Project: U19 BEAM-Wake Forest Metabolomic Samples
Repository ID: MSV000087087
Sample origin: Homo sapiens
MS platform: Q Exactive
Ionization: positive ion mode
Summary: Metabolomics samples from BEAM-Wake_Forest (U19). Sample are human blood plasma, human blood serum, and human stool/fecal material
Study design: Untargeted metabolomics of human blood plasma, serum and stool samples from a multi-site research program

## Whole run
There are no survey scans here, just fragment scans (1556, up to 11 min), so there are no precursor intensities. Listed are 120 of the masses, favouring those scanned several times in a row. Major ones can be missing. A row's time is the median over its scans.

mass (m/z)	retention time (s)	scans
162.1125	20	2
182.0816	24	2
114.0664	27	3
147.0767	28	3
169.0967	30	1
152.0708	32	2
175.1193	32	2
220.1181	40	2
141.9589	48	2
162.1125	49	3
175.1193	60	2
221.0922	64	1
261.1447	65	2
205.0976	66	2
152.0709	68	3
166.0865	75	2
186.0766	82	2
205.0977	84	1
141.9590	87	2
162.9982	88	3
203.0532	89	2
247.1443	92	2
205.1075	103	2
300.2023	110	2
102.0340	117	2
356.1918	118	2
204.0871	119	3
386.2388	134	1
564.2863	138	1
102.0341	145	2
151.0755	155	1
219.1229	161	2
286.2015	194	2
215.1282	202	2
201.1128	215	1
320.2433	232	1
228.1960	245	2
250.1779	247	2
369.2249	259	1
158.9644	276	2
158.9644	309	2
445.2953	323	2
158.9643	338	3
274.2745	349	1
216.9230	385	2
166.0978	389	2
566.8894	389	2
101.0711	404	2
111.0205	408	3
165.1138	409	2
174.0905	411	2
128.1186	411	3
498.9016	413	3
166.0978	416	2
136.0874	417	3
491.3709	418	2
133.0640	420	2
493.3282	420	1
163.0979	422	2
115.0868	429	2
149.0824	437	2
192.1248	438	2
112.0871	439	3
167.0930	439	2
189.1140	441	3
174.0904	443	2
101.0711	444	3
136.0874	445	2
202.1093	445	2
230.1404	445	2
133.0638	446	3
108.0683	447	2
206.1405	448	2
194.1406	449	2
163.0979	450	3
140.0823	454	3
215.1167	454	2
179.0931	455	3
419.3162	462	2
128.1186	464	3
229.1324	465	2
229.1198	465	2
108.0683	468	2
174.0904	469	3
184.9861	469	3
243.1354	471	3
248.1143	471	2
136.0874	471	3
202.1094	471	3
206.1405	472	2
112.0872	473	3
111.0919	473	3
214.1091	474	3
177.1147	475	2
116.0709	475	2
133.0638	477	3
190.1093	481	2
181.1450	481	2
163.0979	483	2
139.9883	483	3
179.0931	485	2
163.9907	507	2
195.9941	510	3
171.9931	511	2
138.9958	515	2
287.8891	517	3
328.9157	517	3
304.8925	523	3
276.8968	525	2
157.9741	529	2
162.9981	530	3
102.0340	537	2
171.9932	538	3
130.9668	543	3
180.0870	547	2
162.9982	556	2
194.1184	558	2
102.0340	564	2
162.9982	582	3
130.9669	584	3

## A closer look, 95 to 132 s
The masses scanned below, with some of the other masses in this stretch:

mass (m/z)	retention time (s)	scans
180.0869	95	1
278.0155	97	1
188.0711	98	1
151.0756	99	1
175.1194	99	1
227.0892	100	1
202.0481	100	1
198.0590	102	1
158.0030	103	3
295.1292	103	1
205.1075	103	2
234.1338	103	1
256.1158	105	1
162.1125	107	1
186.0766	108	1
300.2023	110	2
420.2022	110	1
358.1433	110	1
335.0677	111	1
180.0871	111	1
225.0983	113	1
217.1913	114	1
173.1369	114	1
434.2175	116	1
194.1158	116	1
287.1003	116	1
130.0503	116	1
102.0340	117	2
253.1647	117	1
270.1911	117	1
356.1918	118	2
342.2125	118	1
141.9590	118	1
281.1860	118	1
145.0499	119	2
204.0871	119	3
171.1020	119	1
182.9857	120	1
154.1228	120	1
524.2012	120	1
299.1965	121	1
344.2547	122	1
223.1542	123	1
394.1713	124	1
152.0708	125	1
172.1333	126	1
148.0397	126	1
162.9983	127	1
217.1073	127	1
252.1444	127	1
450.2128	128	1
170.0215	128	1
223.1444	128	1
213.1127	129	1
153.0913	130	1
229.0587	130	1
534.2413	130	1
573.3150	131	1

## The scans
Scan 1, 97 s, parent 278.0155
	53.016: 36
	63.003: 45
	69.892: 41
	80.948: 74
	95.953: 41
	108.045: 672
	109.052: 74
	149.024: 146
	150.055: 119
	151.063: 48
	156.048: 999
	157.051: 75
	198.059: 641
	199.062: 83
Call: Tentatively 3-(methylthio)acetaminophen sulfate, CSc1cc(NC(C)=O)ccc1OS(=O)(=O)O or a related isomer (C9H11NO5S2, [M+H]+). Confidence 0.52.
Fragment ions: 108.045 C6H6NO+; 149.024 C8H5O3+; 150.055 C8H8NO2+; 156.048 C7H10NOS+; 198.059 C9H12NO2S+
Ranked candidates for C9H11NO5S2 [M+H]+: 3-(methylthio)acetaminophen sulfate, CSc1cc(NC(C)=O)ccc1OS(=O)(=O)O 0.34; other 0.66

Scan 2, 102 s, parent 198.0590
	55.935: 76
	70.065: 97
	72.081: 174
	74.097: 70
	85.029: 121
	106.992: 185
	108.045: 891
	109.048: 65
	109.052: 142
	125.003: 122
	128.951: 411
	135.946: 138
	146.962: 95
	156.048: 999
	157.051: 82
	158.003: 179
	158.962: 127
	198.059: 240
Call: Best ion formula, uncertain: C9H12NO2S+. Confidence 0.89.
Fragment ions: 70.065 C4H8N+; 85.029 C4H5O2+; 108.045 C6H6NO+; 109.052 C6H7NO+•; 156.048 C7H10NOS+; 198.059 precursor

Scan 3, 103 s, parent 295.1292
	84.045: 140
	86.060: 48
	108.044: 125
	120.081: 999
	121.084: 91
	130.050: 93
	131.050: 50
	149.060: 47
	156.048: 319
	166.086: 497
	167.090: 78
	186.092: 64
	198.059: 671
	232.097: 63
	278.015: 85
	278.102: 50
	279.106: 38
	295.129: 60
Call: Tentatively Glutamylphenylalanine, NC(CCC(=O)NC(Cc1ccccc1)C(=O)O)C(=O)O (C14H18N2O5, [M+H]+). Confidence 0.56. Likely class: Carboxylic acids and derivatives.
Fragment ions: 84.045 C4H6NO+; 86.060 C4H8NO+; 108.044 C6H6NO+; 120.081 C8H10N+; 130.050 C5H8NO3+; 131.050 C9H7O+; 149.060 C9H9O2+; 166.086 C9H12NO2+; 186.092 C12H12NO+; 232.097 C13H14NO3+; 278.102 C14H16NO5+; 295.129 precursor
Ranked candidates for C14H18N2O5 [M+H]+: Glutamylphenylalanine, NC(CCC(=O)NC(Cc1ccccc1)C(=O)O)C(=O)O 0.56; other 0.44

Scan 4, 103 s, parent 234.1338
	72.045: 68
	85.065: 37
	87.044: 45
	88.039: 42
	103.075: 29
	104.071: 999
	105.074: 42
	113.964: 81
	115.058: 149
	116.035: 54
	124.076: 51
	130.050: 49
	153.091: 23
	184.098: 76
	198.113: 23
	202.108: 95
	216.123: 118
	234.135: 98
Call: Likely formula C10H19NO5 ([M+H]+, ion C10H20NO5+). Confidence 0.99. Likely class: Carboxylic acids and derivatives.
Fragment ions: 72.045 C3H6NO+; 87.044 C4H7O2+; 88.039 C3H6NO2+; 104.071 C4H10NO2+; 116.035 C4H6NO3+; 124.076 C7H10NO+; 130.050 C5H8NO3+; 184.098 C9H14NO3+; 202.108 C9H16NO4+; 216.123 C10H18NO4+; 234.135 precursor
Ranked candidates for C10H19NO5 [M+H]+: Methyl pantothenate, COC(=O)CCNC(=O)C(O)C(C)(C)CO 0.44; other 0.56

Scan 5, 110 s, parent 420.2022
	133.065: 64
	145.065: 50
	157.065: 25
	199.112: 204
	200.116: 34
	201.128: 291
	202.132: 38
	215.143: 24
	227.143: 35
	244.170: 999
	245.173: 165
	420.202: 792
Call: Tentatively O=C(O)C1OC(Oc2ccc3c(c2)C24CCCCC2C(C3)NCC4)C(O)C(O)C1O or a related isomer (C22H29NO7, [M+H]+). Confidence 0.67. Likely class: Morphinans.
Fragment ions: 133.065 C9H9O+; 145.065 C10H9O+; 199.112 C14H15O+; 201.128 C14H17O+; 244.170 C16H22NO+; 420.202 precursor

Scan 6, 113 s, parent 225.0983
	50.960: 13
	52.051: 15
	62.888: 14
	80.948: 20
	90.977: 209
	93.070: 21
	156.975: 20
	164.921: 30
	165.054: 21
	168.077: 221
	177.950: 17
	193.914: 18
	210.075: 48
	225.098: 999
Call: Likely formula C9H12N4O3 ([M+H]+, ion C9H13N4O3+). Confidence 0.93.
Fragment ions: 93.070 C7H9+; 168.077 C7H10N3O2+; 210.075 C8H10N4O3+•; 225.098 precursor
Ranked candidates for C9H12N4O3 [M+H]+: Theacrine, Cn1c(=O)c2c(n(C)c1=O)n(C)c(=O)n2C 0.43; 8-methoxy-1,3,7-trimethylpurine-2,6-dione, COc1nc2c(c(=O)n(C)c(=O)n2C)n1C 0.12; 8-methoxy-1,3,9-trimethylpurine-2,6-dione, COc1nc2c(=O)n(C)c(=O)n(C)c2n1C 0.06; 2-methoxy-3,7,9-trimethylpurine-6,8-dione, COc1nc(=O)c2c(n1C)n(C)c(=O)n2C 0.05; Methylliberine, COc1nc2c(c(=O)n1C)n(C)c(=O)n2C 0.04; other 0.30

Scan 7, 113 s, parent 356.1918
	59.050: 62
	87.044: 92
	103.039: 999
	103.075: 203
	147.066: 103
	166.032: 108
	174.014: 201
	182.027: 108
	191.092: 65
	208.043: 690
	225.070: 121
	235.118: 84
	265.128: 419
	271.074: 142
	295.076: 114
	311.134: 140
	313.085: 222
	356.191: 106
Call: Tentatively CCOC(=O)COCCOCCOCCOCCOCC(=O)O (C14H26O9, [M+NH4]+). Confidence 0.64. Likely class: Carboxylic acids and derivatives. This scan alone may not settle the call.
Fragment ions: 59.050 C3H7O+; 87.044 C4H7O2+; 103.039 C4H7O3+; 103.075 C5H11O2+; 147.066 C6H11O4+; 191.092 C8H15O5+; 235.118 C10H19O6+; 265.128 C11H21O7+; 311.134 C12H23O9+; 356.191 precursor
Ranked candidates for C14H26O9 [M+NH4]+: CCOC(=O)COCCOCCOCCOCCOCC(=O)O 0.64; other 0.36

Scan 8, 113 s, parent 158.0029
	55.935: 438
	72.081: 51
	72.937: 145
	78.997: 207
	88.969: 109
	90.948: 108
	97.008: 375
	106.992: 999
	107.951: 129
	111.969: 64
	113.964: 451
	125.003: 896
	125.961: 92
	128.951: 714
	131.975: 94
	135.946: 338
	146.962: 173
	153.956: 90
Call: Likely iron adduct ion: FeC5H10O2+. This scan alone may not settle the call. Confidence 0.95.

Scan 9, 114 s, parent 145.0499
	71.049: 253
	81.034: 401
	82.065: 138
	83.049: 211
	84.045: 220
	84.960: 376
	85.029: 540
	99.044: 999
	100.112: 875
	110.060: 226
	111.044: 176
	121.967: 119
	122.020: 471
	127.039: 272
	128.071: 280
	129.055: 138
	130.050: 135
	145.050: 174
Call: Composition C6H9O4+; not identified further.

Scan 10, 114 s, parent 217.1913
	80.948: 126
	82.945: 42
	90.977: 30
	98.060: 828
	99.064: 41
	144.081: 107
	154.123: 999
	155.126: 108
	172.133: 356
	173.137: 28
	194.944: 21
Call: Best ion formula, uncertain: C11H25N2O2+. Confidence 0.82.
Fragment ions: 98.060 C5H8NO+; 154.123 C9H16NO+; 172.133 C9H18NO2+

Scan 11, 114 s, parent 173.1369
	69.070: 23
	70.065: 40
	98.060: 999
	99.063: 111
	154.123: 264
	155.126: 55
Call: No confident match or formula.

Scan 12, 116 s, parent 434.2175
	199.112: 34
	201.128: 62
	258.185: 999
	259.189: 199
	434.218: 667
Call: Tentatively dextrorphan O-glucuronide, CN1CCC23CCCCC2C1Cc1ccc(OC2OC(C(=O)O)C(O)C(O)C2O)cc13 or a related isomer (C23H31NO7, [M+H]+). Confidence 0.68. Likely class: Morphinans.
Fragment ions: 201.128 C14H17O+; 258.185 C17H24NO+; 434.218 precursor

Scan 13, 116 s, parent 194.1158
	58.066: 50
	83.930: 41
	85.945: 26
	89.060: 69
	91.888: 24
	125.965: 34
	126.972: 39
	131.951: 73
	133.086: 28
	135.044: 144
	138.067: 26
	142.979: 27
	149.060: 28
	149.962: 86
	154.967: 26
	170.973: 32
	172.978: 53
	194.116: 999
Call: Small ions: 138.067 C6H8N3O+, 133.086 C6H13O3+, 89.060 C4H9O2+, 58.066 C3H8N+. Often a marker: 133.086 (polyethylene glycol unit), 89.060 (polyethylene glycol unit); isomers are possible.

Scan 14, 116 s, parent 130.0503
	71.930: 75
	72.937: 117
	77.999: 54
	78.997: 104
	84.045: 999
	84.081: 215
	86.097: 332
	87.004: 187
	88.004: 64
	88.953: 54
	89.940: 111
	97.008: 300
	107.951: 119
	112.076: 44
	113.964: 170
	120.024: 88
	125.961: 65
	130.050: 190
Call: Composition C5H8NO3+; not identified further. Possibly formed in the source. Some main peaks are unassigned, so the spectrum may be mixed.

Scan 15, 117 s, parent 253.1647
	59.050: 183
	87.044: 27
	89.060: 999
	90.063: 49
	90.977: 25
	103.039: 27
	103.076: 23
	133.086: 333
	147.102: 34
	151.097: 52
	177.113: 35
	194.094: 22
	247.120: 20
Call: Likely formula C11H24O6 ([M+H]+, ion C11H25O6+). Confidence 0.97. Likely class: Organooxygen compounds.
Fragment ions: 59.050 C3H7O+; 89.060 C4H9O2+; 133.086 C6H13O3+; 151.097 C6H15O4+
Ranked candidates for C11H24O6 [M+H]+: CC(CO)OCCOCCOCCOCCO (in silico) 0.11; other 0.89

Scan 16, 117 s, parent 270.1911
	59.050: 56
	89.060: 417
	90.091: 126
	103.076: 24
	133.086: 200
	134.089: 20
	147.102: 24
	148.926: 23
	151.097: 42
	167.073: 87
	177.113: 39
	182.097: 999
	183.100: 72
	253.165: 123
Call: Elutes with scan 15, and together they fit one molecule, C11H24O6, as [M+H]+ there and [M+NH4]+ here. So this ion is probably C11H28NO6+.

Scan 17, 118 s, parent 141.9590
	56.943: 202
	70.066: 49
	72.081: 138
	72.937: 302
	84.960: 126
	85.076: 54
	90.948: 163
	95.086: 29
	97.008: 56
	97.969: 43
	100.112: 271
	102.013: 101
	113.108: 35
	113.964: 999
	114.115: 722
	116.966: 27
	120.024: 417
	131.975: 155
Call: Likely inorganic or metal-containing ion. Confidence 0.80.

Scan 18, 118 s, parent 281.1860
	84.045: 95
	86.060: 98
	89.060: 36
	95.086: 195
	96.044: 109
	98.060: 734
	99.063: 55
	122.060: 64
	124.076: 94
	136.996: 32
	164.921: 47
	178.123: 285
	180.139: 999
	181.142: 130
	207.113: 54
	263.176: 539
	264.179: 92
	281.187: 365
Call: Composition C15H25N2O3+; not identified further. Confidence 0.97.
Fragment ions: 84.045 C4H6NO+; 86.060 C4H8NO+; 95.086 C7H11+; 96.044 C5H6NO+; 98.060 C5H8NO+; 122.060 C7H8NO+; 124.076 C7H10NO+; 178.123 C11H16NO+; 180.139 C11H18NO+; 207.113 C11H15N2O2+; 263.176 C15H23N2O2+; 281.187 precursor

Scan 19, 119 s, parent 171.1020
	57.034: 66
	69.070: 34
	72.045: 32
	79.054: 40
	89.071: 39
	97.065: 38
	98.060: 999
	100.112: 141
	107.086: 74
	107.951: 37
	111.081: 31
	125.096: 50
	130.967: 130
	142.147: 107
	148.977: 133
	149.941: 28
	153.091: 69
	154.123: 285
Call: Best ion formula, uncertain: C9H15O3+. Some main peaks are unassigned, so the spectrum may be mixed.

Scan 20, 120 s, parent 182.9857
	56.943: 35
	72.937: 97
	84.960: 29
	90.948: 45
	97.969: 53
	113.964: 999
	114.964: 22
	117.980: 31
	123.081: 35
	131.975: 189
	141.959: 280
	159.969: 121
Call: Likely inorganic or metal-containing ion. Confidence 0.80.

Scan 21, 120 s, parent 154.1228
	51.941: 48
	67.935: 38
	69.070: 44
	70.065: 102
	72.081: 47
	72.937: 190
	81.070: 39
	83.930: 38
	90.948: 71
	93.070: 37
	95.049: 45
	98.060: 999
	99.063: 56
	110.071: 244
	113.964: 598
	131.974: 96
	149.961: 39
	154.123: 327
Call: Likely formula C9H15NO ([M+H]+, ion C9H16NO+). Confidence 0.74.
Fragment ions: 69.070 C5H9+; 70.065 C4H8N+; 72.081 C4H10N+; 95.049 C6H7O+; 98.060 C5H8NO+; 154.123 precursor

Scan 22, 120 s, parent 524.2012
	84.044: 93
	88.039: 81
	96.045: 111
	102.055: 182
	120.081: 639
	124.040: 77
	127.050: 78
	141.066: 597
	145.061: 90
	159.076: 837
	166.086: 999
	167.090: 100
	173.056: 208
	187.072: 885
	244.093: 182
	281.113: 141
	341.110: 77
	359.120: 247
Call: Likely formula C22H29N5O10 ([M+H]+, ion C22H30N5O10+). Confidence 0.97.
Fragment ions: 84.044 C4H6NO+; 88.039 C3H6NO2+; 96.045 C5H6NO+; 102.055 C4H8NO2+; 120.081 C8H10N+; 124.040 C6H6NO2+; 127.050 C5H7N2O2+; 141.066 C6H9N2O2+; 145.061 C5H9N2O3+; 159.076 C6H11N2O3+; 166.086 C9H12NO2+; 173.056 C6H9N2O4+; 187.072 C7H11N2O4+; 244.093 C9H14N3O5+; 281.113 C13H17N2O5+; 341.110 C13H17N4O7+; 359.120 C13H19N4O8+

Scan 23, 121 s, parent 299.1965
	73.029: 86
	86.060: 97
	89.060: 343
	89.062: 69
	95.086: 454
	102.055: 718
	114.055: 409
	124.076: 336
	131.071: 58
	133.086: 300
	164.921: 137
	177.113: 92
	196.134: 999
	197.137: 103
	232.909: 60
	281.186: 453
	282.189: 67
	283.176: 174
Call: Best ion formula, uncertain: C15H27N2O4+. Confidence 0.76.
Fragment ions: 73.029 C3H5O2+; 86.060 C4H8NO+; 95.086 C7H11+; 102.055 C4H8NO2+; 114.055 C5H8NO2+; 124.076 C7H10NO+; 131.071 C6H11O3+; 196.134 C11H18NO2+; 281.186 C15H25N2O3+

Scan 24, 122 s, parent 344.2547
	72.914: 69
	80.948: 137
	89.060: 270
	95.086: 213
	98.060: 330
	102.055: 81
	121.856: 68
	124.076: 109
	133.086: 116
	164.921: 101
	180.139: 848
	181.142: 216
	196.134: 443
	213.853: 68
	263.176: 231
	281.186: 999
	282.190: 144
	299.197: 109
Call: Best ion formula, uncertain: C17H34N3O4+. Confidence 0.57.
Fragment ions: 95.086 C7H11+; 98.060 C5H8NO+; 102.055 C4H8NO2+; 124.076 C7H10NO+; 180.139 C11H18NO+; 196.134 C11H18NO2+; 263.176 C15H23N2O2+; 281.186 C15H25N2O3+; 299.197 C15H27N2O4+

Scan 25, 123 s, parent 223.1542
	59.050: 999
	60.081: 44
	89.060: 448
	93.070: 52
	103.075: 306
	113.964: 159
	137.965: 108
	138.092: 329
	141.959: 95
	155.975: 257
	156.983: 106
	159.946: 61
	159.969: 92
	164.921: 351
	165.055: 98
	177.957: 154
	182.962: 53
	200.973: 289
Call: Likely formula C10H22O5 ([M+H]+, ion C10H23O5+). Confidence 0.98.
Fragment ions: 59.050 C3H7O+; 89.060 C4H9O2+; 93.070 C7H9+; 103.075 C5H11O2+

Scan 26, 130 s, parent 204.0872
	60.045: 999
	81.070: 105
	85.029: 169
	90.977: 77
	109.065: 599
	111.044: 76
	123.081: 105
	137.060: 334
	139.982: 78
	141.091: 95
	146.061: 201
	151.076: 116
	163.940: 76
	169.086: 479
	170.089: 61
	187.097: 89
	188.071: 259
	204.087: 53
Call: Best ion formula, uncertain: C8H14NO5+. This spectrum alone may not be enough to confirm it. Confidence 0.69.
Fragment ions: 60.045 C2H6NO+; 81.070 C6H9+; 85.029 C4H5O2+; 109.065 C7H9O+; 111.044 C6H7O2+; 204.087 precursor

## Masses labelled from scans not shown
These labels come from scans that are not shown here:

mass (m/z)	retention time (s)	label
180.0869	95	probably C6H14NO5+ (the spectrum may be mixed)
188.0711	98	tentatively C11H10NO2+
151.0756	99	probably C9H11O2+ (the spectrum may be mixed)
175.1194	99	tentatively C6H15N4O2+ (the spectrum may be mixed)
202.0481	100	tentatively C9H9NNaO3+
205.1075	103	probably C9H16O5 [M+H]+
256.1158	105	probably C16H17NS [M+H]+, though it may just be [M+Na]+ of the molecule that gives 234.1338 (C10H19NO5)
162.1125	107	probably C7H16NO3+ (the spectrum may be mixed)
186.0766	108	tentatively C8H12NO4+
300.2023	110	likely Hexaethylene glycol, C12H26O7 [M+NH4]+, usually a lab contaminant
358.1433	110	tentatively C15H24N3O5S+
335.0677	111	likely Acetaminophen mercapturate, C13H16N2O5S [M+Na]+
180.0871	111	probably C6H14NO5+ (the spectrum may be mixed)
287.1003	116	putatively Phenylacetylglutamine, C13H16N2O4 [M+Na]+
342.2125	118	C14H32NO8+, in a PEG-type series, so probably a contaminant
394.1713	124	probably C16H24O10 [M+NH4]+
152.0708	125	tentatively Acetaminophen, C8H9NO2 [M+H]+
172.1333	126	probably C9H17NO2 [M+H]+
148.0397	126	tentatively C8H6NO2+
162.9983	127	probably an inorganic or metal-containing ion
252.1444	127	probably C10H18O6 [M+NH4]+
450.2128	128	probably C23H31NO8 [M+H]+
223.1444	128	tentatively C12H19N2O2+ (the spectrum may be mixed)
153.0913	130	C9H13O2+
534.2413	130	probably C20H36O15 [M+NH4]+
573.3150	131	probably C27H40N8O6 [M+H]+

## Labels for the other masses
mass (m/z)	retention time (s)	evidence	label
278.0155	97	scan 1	tentatively 3-(methylthio)acetaminophen sulfate or an isomer, C9H11NO5S2 [M+H]+
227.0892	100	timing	probably [M+Na]+ of the molecule that gives 205.1075 (C9H16O5)
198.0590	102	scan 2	tentatively C9H12NO2S+
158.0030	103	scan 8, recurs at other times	probably an iron adduct ion (perhaps background, or a peak's tail)
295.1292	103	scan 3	tentatively Glutamylphenylalanine, C14H18N2O5 [M+H]+
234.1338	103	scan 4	probably C10H19NO5 [M+H]+
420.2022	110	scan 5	tentatively O=C(O)C1OC(Oc2ccc3c(c2)C24CCCCC2C(C3)NCC4)C(O)C(O)C1O or an isomer, C22H29NO7 [M+H]+
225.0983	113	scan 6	probably C9H12N4O3 [M+H]+
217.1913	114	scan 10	tentatively C11H25N2O2+
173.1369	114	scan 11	no label
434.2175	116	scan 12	tentatively dextrorphan O-glucuronide or an isomer, C23H31NO7 [M+H]+
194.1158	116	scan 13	no label
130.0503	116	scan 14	probably C5H8NO3+ (the spectrum may be mixed)
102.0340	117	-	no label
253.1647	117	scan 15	probably C11H24O6 [M+H]+
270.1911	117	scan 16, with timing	probably [M+NH4]+ of the molecule that gives 253.1647 (C11H24O6)
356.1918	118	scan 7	tentatively CCOC(=O)COCCOCCOCCOCCOCC(=O)O, C14H26O9 [M+NH4]+, usually a lab contaminant
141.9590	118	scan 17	probably an inorganic or metal-containing ion
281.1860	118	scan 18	C15H25N2O3+
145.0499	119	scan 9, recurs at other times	probably C6H9O4+ (perhaps background, or a peak's tail)
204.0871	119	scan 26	tentatively C8H14NO5+
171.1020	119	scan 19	tentatively C9H15O3+ (the spectrum may be mixed)
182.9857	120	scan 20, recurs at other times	probably an inorganic or metal-containing ion (perhaps background, or a peak's tail)
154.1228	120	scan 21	probably C9H15NO [M+H]+
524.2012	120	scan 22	probably C22H29N5O10 [M+H]+
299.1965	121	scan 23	tentatively C15H27N2O4+
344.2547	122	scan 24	tentatively C17H34N3O4+
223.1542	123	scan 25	probably C10H22O5 [M+H]+
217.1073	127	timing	probably [M+H-H2O]+ of the molecule that gives 252.1444 (C10H18O6)
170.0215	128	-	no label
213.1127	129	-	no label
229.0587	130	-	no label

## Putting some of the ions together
- At 103 s, 2 masses probably come from one molecule, C9H16O5: 205.1075 [M+H]+ and 227.0892 [M+Na]+.
- At 117 s, 2 masses probably come from one molecule, C11H24O6: 253.1647 [M+H]+ and 270.1911 [M+NH4]+.
- At 127 s, 2 masses probably come from one molecule, C10H18O6: 252.1444 [M+NH4]+ and 217.1073 [M+H-H2O]+.